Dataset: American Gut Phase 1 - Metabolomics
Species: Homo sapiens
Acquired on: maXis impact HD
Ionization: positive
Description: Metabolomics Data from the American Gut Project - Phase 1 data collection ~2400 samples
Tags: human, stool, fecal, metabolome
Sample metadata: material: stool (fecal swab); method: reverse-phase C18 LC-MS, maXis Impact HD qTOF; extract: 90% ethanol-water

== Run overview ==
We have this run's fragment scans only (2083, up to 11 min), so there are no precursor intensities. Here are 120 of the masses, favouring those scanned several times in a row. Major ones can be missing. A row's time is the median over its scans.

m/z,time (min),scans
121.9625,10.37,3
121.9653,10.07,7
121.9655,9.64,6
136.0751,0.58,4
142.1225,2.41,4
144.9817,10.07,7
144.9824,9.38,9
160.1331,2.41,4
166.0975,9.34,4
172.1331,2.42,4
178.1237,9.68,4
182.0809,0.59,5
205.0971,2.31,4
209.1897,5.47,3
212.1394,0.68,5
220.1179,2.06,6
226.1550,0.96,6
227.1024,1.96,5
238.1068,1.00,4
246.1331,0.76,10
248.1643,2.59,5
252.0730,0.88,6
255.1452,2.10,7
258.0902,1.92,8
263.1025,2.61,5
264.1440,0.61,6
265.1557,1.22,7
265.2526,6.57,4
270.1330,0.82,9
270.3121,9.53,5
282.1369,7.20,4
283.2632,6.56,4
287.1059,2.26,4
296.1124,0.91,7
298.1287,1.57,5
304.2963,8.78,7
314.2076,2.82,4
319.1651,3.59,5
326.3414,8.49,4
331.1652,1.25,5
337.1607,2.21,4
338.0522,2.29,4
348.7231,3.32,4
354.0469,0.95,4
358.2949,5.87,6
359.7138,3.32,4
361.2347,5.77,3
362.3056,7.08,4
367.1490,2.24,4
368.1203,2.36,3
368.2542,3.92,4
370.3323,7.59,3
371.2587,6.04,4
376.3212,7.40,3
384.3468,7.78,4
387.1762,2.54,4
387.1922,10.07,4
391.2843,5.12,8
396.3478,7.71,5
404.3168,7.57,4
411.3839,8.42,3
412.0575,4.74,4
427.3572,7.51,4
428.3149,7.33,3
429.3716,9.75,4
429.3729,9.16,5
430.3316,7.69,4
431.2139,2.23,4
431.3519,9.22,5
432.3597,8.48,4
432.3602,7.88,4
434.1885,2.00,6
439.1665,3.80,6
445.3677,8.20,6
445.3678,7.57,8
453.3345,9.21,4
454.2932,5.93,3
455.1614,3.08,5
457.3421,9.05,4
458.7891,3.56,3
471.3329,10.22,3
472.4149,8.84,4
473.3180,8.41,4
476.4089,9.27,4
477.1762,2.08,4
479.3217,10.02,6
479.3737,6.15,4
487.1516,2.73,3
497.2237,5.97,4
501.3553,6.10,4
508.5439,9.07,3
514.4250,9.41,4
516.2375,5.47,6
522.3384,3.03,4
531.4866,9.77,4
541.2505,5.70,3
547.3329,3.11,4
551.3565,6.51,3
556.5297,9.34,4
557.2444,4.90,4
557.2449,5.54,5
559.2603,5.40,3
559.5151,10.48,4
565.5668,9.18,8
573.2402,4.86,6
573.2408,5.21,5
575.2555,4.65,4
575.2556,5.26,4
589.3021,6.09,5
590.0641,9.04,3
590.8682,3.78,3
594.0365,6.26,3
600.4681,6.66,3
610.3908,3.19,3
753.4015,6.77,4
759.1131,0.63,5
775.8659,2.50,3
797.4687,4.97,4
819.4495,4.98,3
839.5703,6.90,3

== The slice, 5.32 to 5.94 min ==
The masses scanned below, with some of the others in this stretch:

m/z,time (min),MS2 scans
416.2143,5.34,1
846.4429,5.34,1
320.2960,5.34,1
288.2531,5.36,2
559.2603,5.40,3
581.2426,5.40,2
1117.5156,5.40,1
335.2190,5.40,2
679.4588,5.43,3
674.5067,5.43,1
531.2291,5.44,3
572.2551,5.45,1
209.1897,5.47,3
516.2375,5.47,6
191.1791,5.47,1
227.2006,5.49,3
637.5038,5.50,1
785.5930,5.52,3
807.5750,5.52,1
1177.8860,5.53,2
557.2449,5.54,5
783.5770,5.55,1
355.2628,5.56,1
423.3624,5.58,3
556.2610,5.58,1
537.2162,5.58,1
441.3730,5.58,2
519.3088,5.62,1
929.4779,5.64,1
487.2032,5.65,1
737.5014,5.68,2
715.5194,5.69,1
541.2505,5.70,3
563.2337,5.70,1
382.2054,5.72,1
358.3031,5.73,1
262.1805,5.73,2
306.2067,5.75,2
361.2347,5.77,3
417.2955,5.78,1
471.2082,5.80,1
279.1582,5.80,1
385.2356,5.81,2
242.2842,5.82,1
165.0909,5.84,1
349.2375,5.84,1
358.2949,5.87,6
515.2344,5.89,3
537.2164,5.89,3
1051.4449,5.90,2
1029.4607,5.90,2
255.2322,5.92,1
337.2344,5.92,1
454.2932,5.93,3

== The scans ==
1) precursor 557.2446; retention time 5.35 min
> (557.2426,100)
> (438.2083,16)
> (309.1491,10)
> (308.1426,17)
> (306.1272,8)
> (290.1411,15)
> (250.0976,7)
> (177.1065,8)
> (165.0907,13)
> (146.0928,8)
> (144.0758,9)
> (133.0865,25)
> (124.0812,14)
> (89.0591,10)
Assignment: Tentative composition C33H34FN2O5+.
Structure candidates for C33H33FN2O5 [M+H]+, most likely first:
P-Hydroxyatorvastatin lactone, CC(C)c1c(C(=O)Nc2ccc(O)cc2)c(-c2ccccc2)c(-c2ccc(F)cc2)n1CCC1CC(O)CC(=O)O1 14%
CC(C)c1c(C(=O)Nc2ccccc2)c(-c2ccccc2)c(-c2ccc(F)cc2)n1CCC(O)CC(=O)CC(=O)O 4%
not listed 82%
Fragment ions:
165.0907 C10H13O2+
250.0976 C17H14O2+•
557.2426 C33H34FN2O5+ (precursor)

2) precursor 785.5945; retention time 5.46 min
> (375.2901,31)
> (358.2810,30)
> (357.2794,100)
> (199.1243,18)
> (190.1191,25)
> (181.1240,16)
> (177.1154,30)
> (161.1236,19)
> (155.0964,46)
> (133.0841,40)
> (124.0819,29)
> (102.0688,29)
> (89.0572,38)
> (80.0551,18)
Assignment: The ion is C48H81O8+. A better scan would help confirm this. Some main peaks are unassigned, so the spectrum may be mixed.

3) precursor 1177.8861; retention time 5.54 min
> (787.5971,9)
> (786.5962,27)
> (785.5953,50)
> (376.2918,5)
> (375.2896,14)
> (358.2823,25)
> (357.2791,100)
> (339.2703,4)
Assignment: Tentative composition C71H122N2O9P+. A better scan would help confirm this.
Fragment ions:
357.2791 C24H37O2+
375.2896 C24H39O3+

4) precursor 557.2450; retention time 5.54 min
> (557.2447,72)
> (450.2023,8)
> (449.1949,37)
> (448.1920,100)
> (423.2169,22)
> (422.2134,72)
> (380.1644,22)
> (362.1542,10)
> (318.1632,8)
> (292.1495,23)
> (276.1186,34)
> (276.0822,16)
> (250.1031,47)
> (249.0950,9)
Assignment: [M+H]+ of C33H33FN2O5; a weak lead is O-Hydroxyatorvastatin lactone, CC(C)c1c(C(=O)Nc2ccccc2O)c(-c2ccccc2)c(-c2ccc(F)cc2)n1CCC1CC(O)CC(=O)O1 or something close to it. Likely class: Pyrroles.
Structure candidates for C33H33FN2O5 [M+H]+, most likely first:
O-Hydroxyatorvastatin lactone, CC(C)c1c(C(=O)Nc2ccccc2O)c(-c2ccccc2)c(-c2ccc(F)cc2)n1CCC1CC(O)CC(=O)O1 14%
P-Hydroxyatorvastatin lactone, CC(C)c1c(C(=O)Nc2ccc(O)cc2)c(-c2ccccc2)c(-c2ccc(F)cc2)n1CCC1CC(O)CC(=O)O1 9%
not listed 77%
Fragment ions:
250.1031 C17H13FN+
276.0822 C18H11FNO+
276.1186 C19H15FN+
292.1495 C20H19FN+
318.1632 C22H21FN+
422.2134 C26H29FNO3+
448.1920 C27H27FNO4+
557.2447 C33H34FN2O5+ (precursor)

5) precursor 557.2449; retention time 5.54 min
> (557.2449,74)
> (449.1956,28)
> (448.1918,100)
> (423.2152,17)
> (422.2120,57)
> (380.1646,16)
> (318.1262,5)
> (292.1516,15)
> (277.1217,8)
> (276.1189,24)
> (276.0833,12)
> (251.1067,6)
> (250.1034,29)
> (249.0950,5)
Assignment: [M+H]+ of C33H33FN2O5; a weak lead is O-Hydroxyatorvastatin lactone, CC(C)c1c(C(=O)Nc2ccccc2O)c(-c2ccccc2)c(-c2ccc(F)cc2)n1CCC1CC(O)CC(=O)O1 or something close to it. Likely class: Pyrroles.
Structure candidates for C33H33FN2O5 [M+H]+, most likely first:
O-Hydroxyatorvastatin lactone, CC(C)c1c(C(=O)Nc2ccccc2O)c(-c2ccccc2)c(-c2ccc(F)cc2)n1CCC1CC(O)CC(=O)O1 14%
P-Hydroxyatorvastatin lactone, CC(C)c1c(C(=O)Nc2ccc(O)cc2)c(-c2ccccc2)c(-c2ccc(F)cc2)n1CCC1CC(O)CC(=O)O1 9%
not listed 77%
Fragment ions:
318.1262 C24H16N+
448.1918 C27H27FNO4+
557.2449 C33H34FN2O5+ (precursor)

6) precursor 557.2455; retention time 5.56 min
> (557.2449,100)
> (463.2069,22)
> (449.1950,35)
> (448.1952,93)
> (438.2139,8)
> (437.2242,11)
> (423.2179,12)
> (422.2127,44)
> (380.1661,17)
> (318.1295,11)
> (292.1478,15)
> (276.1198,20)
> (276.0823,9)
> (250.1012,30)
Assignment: [M+H]+ of C33H33FN2O5; a weak lead is O-Hydroxyatorvastatin lactone, CC(C)c1c(C(=O)Nc2ccccc2O)c(-c2ccccc2)c(-c2ccc(F)cc2)n1CCC1CC(O)CC(=O)O1 or something close to it. Likely class: Pyrroles.
Structure candidates for C33H33FN2O5 [M+H]+, most likely first:
O-Hydroxyatorvastatin lactone, CC(C)c1c(C(=O)Nc2ccccc2O)c(-c2ccccc2)c(-c2ccc(F)cc2)n1CCC1CC(O)CC(=O)O1 14%
P-Hydroxyatorvastatin lactone, CC(C)c1c(C(=O)Nc2ccc(O)cc2)c(-c2ccccc2)c(-c2ccc(F)cc2)n1CCC1CC(O)CC(=O)O1 9%
not listed 77%
Fragment ions:
250.1012 C17H13FN+
276.0823 C18H11FNO+
292.1478 C20H19FN+
318.1295 C21H17FNO+
380.1661 C23H23FNO3+
422.2127 C26H29FNO3+
437.2242 C26H30FN2O3+
448.1952 C30H25FN2O+•
463.2069 C32H28FO2+ (CH6N2O3 lost)
557.2449 C33H34FN2O5+ (precursor)

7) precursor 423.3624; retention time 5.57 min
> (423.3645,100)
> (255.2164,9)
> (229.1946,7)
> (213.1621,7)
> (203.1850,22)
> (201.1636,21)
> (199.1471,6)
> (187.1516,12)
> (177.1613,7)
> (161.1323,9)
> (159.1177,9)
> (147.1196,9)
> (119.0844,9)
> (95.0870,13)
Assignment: Low-mass fragments fit 161.1323 C12H17+. No formula scored well. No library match.

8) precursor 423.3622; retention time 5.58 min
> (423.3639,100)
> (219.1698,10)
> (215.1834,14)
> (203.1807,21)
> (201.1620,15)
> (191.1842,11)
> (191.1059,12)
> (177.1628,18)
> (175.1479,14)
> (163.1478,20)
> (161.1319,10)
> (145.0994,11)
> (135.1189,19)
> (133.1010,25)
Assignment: Low-mass fragments fit 163.1478 C12H19+, 161.1319 C12H17+. No formula scored well. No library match.

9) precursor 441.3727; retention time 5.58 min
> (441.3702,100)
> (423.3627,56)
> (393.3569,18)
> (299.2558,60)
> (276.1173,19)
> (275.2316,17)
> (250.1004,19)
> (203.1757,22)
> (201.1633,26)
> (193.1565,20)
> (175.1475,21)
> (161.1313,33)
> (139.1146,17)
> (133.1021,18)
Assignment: Tentative composition C30H49O2+.

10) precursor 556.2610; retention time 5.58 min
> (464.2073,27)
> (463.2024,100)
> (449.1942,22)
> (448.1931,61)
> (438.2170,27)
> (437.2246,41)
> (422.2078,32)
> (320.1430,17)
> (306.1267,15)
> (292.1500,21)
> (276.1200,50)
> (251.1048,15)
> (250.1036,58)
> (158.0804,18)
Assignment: Likely formula C33H34FN3O4 ([M+H]+, ion C33H35FN3O4+). Likely class: Pyrroles.
Structure candidates, most likely first:
CC(C)c1c(C(=O)Nc2ccccc2)c(-c2ccccc2)c(-c2ccc(F)cc2)n1CCC(O)CC(O)CC(=O)NO as [M+H-H2O]+ 17%
CC(C)c1c(C(=O)Nc2ccccc2)c(-c2ccccc2)c(-c2ccc(F)cc2)n1CCC(=O)CC(O)CC(N)=O as [M+H]+ (in silico) 11%
not listed 72%
Fragment ions:
158.0804 C7H12NO3+
292.1500 C20H19FN+
306.1267 C23H16N+
422.2078 C24H28N3O4+
448.1931 C30H25FN2O+•

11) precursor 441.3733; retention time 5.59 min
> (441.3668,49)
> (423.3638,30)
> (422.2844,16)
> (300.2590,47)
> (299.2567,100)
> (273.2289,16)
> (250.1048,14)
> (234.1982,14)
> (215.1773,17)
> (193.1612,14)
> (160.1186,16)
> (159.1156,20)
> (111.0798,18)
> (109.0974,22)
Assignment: Tentative composition C30H49O2+. Some main peaks are unassigned, so the spectrum may be mixed.

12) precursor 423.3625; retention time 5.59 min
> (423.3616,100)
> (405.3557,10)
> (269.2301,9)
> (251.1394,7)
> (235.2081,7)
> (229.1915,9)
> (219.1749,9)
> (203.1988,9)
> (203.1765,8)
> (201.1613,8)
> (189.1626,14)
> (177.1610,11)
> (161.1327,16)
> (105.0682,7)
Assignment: Tentative composition C30H47O+.

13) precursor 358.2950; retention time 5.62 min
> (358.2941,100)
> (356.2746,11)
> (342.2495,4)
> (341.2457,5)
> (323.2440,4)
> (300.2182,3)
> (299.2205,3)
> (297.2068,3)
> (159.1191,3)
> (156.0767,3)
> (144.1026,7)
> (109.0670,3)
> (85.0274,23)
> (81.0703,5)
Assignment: CAR 13:0, C20H39NO4, [M+H]+; acylcarnitine by its class-specific fragments.
Fragment ions:
81.0703 C6H9+
85.0274 C4H5O2+
299.2205 C17H31O4+ (C3H9N lost)
358.2941 C20H40NO4+ (precursor)

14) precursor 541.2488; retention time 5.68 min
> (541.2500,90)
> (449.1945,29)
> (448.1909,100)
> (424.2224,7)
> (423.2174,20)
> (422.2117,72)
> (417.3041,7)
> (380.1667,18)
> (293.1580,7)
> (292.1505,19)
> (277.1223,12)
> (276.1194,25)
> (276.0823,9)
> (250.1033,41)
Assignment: [M+H]+ of C33H33FN2O4, probably atorvastatin lactone, CC(C)c1c(C(=O)Nc2ccccc2)c(-c2ccccc2)c(-c2ccc(F)cc2)n1CCC1CC(O)CC(=O)O1. Likely class: Pyrroles.
Structure candidates for C33H33FN2O4 [M+H]+, most likely first:
atorvastatin lactone, CC(C)c1c(C(=O)Nc2ccccc2)c(-c2ccccc2)c(-c2ccc(F)cc2)n1CCC1CC(O)CC(=O)O1 75%
CC(C)c1c(C(=O)Nc2ccccc2)c(-c2ccccc2)c(-c2ccc(F)cc2)n1CCC(O)CC=CC(=O)O 9%
not listed 16%
Fragment ions:
276.0823 C18H11FNO+
380.1667 C26H21FN2+•
541.2500 C33H34FN2O4+ (precursor)

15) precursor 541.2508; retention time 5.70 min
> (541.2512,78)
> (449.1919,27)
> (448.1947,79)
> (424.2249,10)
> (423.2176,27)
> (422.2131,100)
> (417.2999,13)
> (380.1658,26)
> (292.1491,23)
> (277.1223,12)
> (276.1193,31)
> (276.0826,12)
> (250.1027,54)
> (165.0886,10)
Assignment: The ion is C33H34FN2O4+. Likely class: Pyrroles.
Fragment ions:
250.1027 C17H13FN+
292.1491 C20H19FN+
380.1658 C23H23FNO3+
422.2131 C26H29FNO3+
424.2249 C29H30NO2+
448.1947 C30H25FN2O+•
449.1919 C31H26FO2+ (C2H8N2O2 lost)
541.2512 C33H34FN2O4+ (precursor)

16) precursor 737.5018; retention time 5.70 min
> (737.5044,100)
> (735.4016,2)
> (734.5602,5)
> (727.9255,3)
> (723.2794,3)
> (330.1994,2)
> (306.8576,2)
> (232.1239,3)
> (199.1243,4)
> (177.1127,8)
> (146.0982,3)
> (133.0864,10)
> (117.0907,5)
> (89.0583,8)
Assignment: Tentative composition C36H74NaO13+. This ion alone may not settle the call.

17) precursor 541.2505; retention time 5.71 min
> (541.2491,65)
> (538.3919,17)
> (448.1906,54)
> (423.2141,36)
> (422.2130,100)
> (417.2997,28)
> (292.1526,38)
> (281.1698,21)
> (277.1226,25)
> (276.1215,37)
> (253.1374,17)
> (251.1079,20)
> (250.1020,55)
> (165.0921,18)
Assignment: [M+H]+ of C33H33FN2O4; a weak lead is CC(C)c1c(C(=O)Nc2ccccc2)c(-c2ccccc2)c(-c2ccc(F)cc2)n1CCC(O)CC=CC(=O)O or something close to it. Likely class: Pyrroles.
Fragment ions:
165.0921 C7H14FO3+
250.1020 C17H13FN+
253.1374 C18H18F+
276.1215 C15H18NO4+
281.1698 C20H22F+
292.1526 C16H22NO4+
422.2130 C26H29FNO3+
541.2491 C33H34FN2O4+ (precursor)

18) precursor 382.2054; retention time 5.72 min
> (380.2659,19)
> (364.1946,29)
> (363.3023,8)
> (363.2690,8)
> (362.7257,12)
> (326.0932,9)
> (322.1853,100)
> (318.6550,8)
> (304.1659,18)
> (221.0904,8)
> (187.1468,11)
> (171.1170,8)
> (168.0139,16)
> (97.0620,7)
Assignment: Losses from the precursor: H2O to 364.1946. Ranked ion formulas (unconfirmed): C16H32NO9+ 0.65. Under C16H32NO9+: assigned ions: 364.1946 C16H30NO8+, 322.1853 C14H28NO7+, 187.1468 C14H19+, 171.1170 C13H15+, 168.0139 C3H6NO7+. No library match.

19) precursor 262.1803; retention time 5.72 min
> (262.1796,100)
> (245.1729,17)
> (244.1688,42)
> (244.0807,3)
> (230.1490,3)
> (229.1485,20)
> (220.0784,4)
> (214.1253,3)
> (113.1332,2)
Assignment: The ion is C16H24NO2+. A better scan would help confirm this.
Fragment ions:
244.1688 C16H22NO+ (H2O lost)
262.1796 C16H24NO2+ (precursor)

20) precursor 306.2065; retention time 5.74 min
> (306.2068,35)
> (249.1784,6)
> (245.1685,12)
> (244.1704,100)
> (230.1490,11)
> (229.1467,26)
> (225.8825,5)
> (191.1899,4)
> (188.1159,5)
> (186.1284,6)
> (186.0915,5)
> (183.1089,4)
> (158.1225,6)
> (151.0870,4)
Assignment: Tentative composition C18H28NO3+. A better scan would help confirm this.

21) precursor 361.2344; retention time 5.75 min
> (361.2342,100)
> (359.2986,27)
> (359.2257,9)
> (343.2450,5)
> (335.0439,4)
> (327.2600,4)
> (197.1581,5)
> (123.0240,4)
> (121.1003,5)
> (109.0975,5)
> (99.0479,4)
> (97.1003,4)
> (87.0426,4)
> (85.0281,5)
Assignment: Low-mass fragments fit 121.1003 C9H13+, 97.1003 C7H13+, 85.0281 C4H5O2+. No formula scored well. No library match.

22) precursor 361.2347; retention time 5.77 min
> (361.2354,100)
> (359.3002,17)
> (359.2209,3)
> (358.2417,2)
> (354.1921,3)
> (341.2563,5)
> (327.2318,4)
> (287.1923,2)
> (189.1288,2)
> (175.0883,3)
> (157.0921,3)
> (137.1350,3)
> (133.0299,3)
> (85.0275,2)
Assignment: Tentative composition C20H34NaO4+. This ion alone may not settle the call.

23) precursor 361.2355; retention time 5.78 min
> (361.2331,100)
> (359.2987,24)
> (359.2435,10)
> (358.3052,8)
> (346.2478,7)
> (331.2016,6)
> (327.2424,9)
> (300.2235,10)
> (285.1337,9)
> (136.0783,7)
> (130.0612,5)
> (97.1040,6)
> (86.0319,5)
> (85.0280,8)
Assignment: Low-mass fragments fit 85.0280 C4H5O2+. No formula scored well. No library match.

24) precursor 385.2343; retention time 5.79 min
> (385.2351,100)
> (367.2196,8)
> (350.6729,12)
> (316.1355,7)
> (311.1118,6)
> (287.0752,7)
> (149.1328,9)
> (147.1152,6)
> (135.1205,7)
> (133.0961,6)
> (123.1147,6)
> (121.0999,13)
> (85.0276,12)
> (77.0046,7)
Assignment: Tentative composition C22H34NaO4+.

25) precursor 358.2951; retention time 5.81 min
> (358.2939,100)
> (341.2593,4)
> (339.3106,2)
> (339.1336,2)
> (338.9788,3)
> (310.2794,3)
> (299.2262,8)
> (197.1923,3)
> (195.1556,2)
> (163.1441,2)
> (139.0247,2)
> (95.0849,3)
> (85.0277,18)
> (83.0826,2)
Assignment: Tentative composition C20H40NO4+.

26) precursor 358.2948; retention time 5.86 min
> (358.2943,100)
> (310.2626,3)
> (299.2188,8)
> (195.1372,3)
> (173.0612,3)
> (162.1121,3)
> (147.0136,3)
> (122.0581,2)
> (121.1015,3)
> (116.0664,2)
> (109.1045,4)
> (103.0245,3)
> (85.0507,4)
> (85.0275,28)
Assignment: Tentative composition C20H40NO4+. Likely class: Fatty Acyls.
Fragment ions:
85.0275 C4H5O2+
121.1015 C9H13+
162.1121 C7H16NO3+
195.1372 C12H19O2+
358.2943 C20H40NO4+ (precursor)

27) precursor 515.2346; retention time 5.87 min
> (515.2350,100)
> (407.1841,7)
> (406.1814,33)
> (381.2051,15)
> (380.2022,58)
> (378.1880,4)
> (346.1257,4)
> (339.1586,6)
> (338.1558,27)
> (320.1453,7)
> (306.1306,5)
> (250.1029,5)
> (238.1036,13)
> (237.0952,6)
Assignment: Likely formula C31H31FN2O4 ([M+H]+, ion C31H32FN2O4+).
Structure candidates for C31H31FN2O4 [M+H]+, most likely first:
CC(C)c1c(C(=O)Nc2ccc(O)cc2)c(-c2ccccc2)c(-c2ccc(F)cc2)n1CCCCC(=O)O (in silico) 16%
not listed 84%
Fragment ions:
237.0952 C16H12FN+•
250.1029 C17H13FN+
380.2022 C24H27FNO2+
406.1814 C25H25FNO3+
515.2350 C31H32FN2O4+ (precursor)

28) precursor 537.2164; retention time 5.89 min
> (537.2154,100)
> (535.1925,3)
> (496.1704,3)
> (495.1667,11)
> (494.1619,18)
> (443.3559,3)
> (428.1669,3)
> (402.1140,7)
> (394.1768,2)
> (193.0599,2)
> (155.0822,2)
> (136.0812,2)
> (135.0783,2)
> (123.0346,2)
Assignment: Elutes with scan 27, and together they fit one molecule, C31H31FN2O4, as [M+H]+ there and [M+Na]+ here. So this ion is probably C31H31FN2NaO4+.
Fragment ions:
123.0346 C6H4FN2+
135.0783 C7H12NaO+
402.1140 C24H17FNO4+
428.1669 C30H21FN2+•
494.1619 C28H24FN2NaO4+•
495.1667 C28H25FN2NaO4+ (C3H6 lost)
537.2154 C31H31FN2NaO4+ (precursor)

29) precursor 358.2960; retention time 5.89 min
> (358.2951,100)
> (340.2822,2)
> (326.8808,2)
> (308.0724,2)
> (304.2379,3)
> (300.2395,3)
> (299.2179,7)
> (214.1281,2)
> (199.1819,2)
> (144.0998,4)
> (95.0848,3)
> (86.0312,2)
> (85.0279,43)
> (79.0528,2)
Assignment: The ion is C20H40NO4+. Likely class: Fatty Acyls.
Fragment ions:
85.0279 C4H5O2+
95.0848 C7H11+
358.2951 C20H40NO4+ (precursor)

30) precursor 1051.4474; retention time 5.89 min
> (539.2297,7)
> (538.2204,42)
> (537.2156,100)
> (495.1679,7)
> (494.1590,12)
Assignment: Comes out with scan 27, and the two masses fit one molecule, C31H31FN2O4, as [M+H]+ there and [2M+Na]+ here. The ion is then C62H62F2N4NaO8+.

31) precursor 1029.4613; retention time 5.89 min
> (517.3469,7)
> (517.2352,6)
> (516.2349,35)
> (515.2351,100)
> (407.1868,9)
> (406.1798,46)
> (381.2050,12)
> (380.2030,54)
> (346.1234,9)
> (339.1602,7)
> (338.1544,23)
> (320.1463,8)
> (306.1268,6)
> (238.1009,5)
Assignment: Comes out with scan 27, and together they fit one molecule, C31H31FN2O4, as [M+H]+ there and [2M+H]+ here. The ion is then C62H63F2N4O8+.

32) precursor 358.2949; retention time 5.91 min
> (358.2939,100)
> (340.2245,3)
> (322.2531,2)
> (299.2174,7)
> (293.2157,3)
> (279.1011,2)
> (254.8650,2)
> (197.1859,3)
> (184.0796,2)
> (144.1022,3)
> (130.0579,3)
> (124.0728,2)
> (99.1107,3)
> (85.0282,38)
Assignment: The ion is C20H40NO4+. Likely class: Fatty Acyls.
Fragment ions:
85.0282 C4H5O2+
144.1022 C7H14NO2+
358.2939 C20H40NO4+ (precursor)

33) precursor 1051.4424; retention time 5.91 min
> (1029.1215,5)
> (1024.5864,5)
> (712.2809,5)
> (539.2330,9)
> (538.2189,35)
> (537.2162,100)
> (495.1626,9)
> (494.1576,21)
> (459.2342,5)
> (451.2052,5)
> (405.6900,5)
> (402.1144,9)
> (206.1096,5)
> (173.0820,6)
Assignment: Appears at about the same time as scan 27, and the two masses fit one molecule, C31H31FN2O4, as [M+H]+ there and [2M+Na]+ here. The ion is then C62H62F2N4NaO8+.

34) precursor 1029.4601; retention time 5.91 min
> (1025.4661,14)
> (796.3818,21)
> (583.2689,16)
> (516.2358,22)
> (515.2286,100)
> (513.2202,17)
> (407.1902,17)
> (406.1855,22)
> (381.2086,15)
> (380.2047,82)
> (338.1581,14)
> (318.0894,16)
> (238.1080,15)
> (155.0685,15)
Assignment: Comes out with scan 27, and the two masses fit one molecule, C31H31FN2O4, as [M+H]+ there and [2M+H]+ here. So this ion is probably C62H63F2N4O8+.
Fragment ions:
155.0685 C6H9N3O2+•
238.1080 C9H17FNO5+

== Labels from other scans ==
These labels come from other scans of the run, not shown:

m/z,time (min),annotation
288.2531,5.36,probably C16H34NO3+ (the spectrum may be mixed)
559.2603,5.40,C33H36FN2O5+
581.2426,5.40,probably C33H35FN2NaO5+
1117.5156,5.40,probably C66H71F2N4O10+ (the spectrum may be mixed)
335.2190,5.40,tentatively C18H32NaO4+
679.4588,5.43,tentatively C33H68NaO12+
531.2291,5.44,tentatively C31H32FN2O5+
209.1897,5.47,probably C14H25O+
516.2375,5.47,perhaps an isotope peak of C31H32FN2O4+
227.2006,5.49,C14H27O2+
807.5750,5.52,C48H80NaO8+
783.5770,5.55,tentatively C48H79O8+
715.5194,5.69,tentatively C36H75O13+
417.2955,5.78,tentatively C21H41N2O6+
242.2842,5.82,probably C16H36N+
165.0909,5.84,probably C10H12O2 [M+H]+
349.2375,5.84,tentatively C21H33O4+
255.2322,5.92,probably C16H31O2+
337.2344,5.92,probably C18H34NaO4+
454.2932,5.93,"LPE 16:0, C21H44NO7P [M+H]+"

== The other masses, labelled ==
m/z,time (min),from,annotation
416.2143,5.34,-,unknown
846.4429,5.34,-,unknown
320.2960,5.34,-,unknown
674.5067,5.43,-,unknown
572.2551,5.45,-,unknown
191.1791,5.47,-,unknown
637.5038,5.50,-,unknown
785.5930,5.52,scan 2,probably C48H81O8+ (the spectrum may be mixed)
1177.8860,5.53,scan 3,tentatively C71H122N2O9P+
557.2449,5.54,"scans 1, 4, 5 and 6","tentatively O-Hydroxyatorvastatin lactone or an isomer, C33H33FN2O5 [M+H]+"
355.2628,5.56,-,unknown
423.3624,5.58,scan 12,tentatively C30H47O+
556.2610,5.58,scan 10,probably C33H34FN3O4 [M+H]+
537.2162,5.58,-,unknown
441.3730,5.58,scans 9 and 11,tentatively C30H49O2+
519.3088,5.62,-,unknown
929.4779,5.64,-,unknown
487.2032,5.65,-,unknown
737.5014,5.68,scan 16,tentatively C36H74NaO13+
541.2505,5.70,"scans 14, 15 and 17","likely atorvastatin lactone, C33H33FN2O4 [M+H]+"
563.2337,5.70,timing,probably [M+Na]+ of the molecule that gives 541.2505 (likely atorvastatin lactone)
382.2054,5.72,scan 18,unknown
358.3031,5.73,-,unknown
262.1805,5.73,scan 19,probably C16H24NO2+
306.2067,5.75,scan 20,tentatively C18H28NO3+
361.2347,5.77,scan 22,tentatively C20H34NaO4+
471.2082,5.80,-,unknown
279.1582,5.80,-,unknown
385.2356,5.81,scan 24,tentatively C22H34NaO4+
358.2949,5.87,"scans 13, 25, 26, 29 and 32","CAR 13:0, C20H39NO4 [M+H]+"
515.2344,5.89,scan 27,probably C31H31FN2O4 [M+H]+
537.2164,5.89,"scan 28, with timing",probably [M+Na]+ of the molecule that gives 515.2344 (C31H31FN2O4)
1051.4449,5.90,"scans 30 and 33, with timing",probably [2M+Na]+ of the molecule that gives 515.2344 (C31H31FN2O4)
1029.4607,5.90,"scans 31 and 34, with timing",probably [2M+H]+ of the molecule that gives 515.2344 (C31H31FN2O4)

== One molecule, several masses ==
- At 5.70 min, 2 masses probably come from one molecule, likely atorvastatin lactone (C33H33FN2O4): 541.2505 [M+H]+ and 563.2337 [M+Na]+.
- At 5.89 min, 4 masses probably come from one molecule, C31H31FN2O4: 515.2344 [M+H]+, 537.2164 [M+Na]+, 1029.4607 [2M+H]+ and 1051.4449 [2M+Na]+.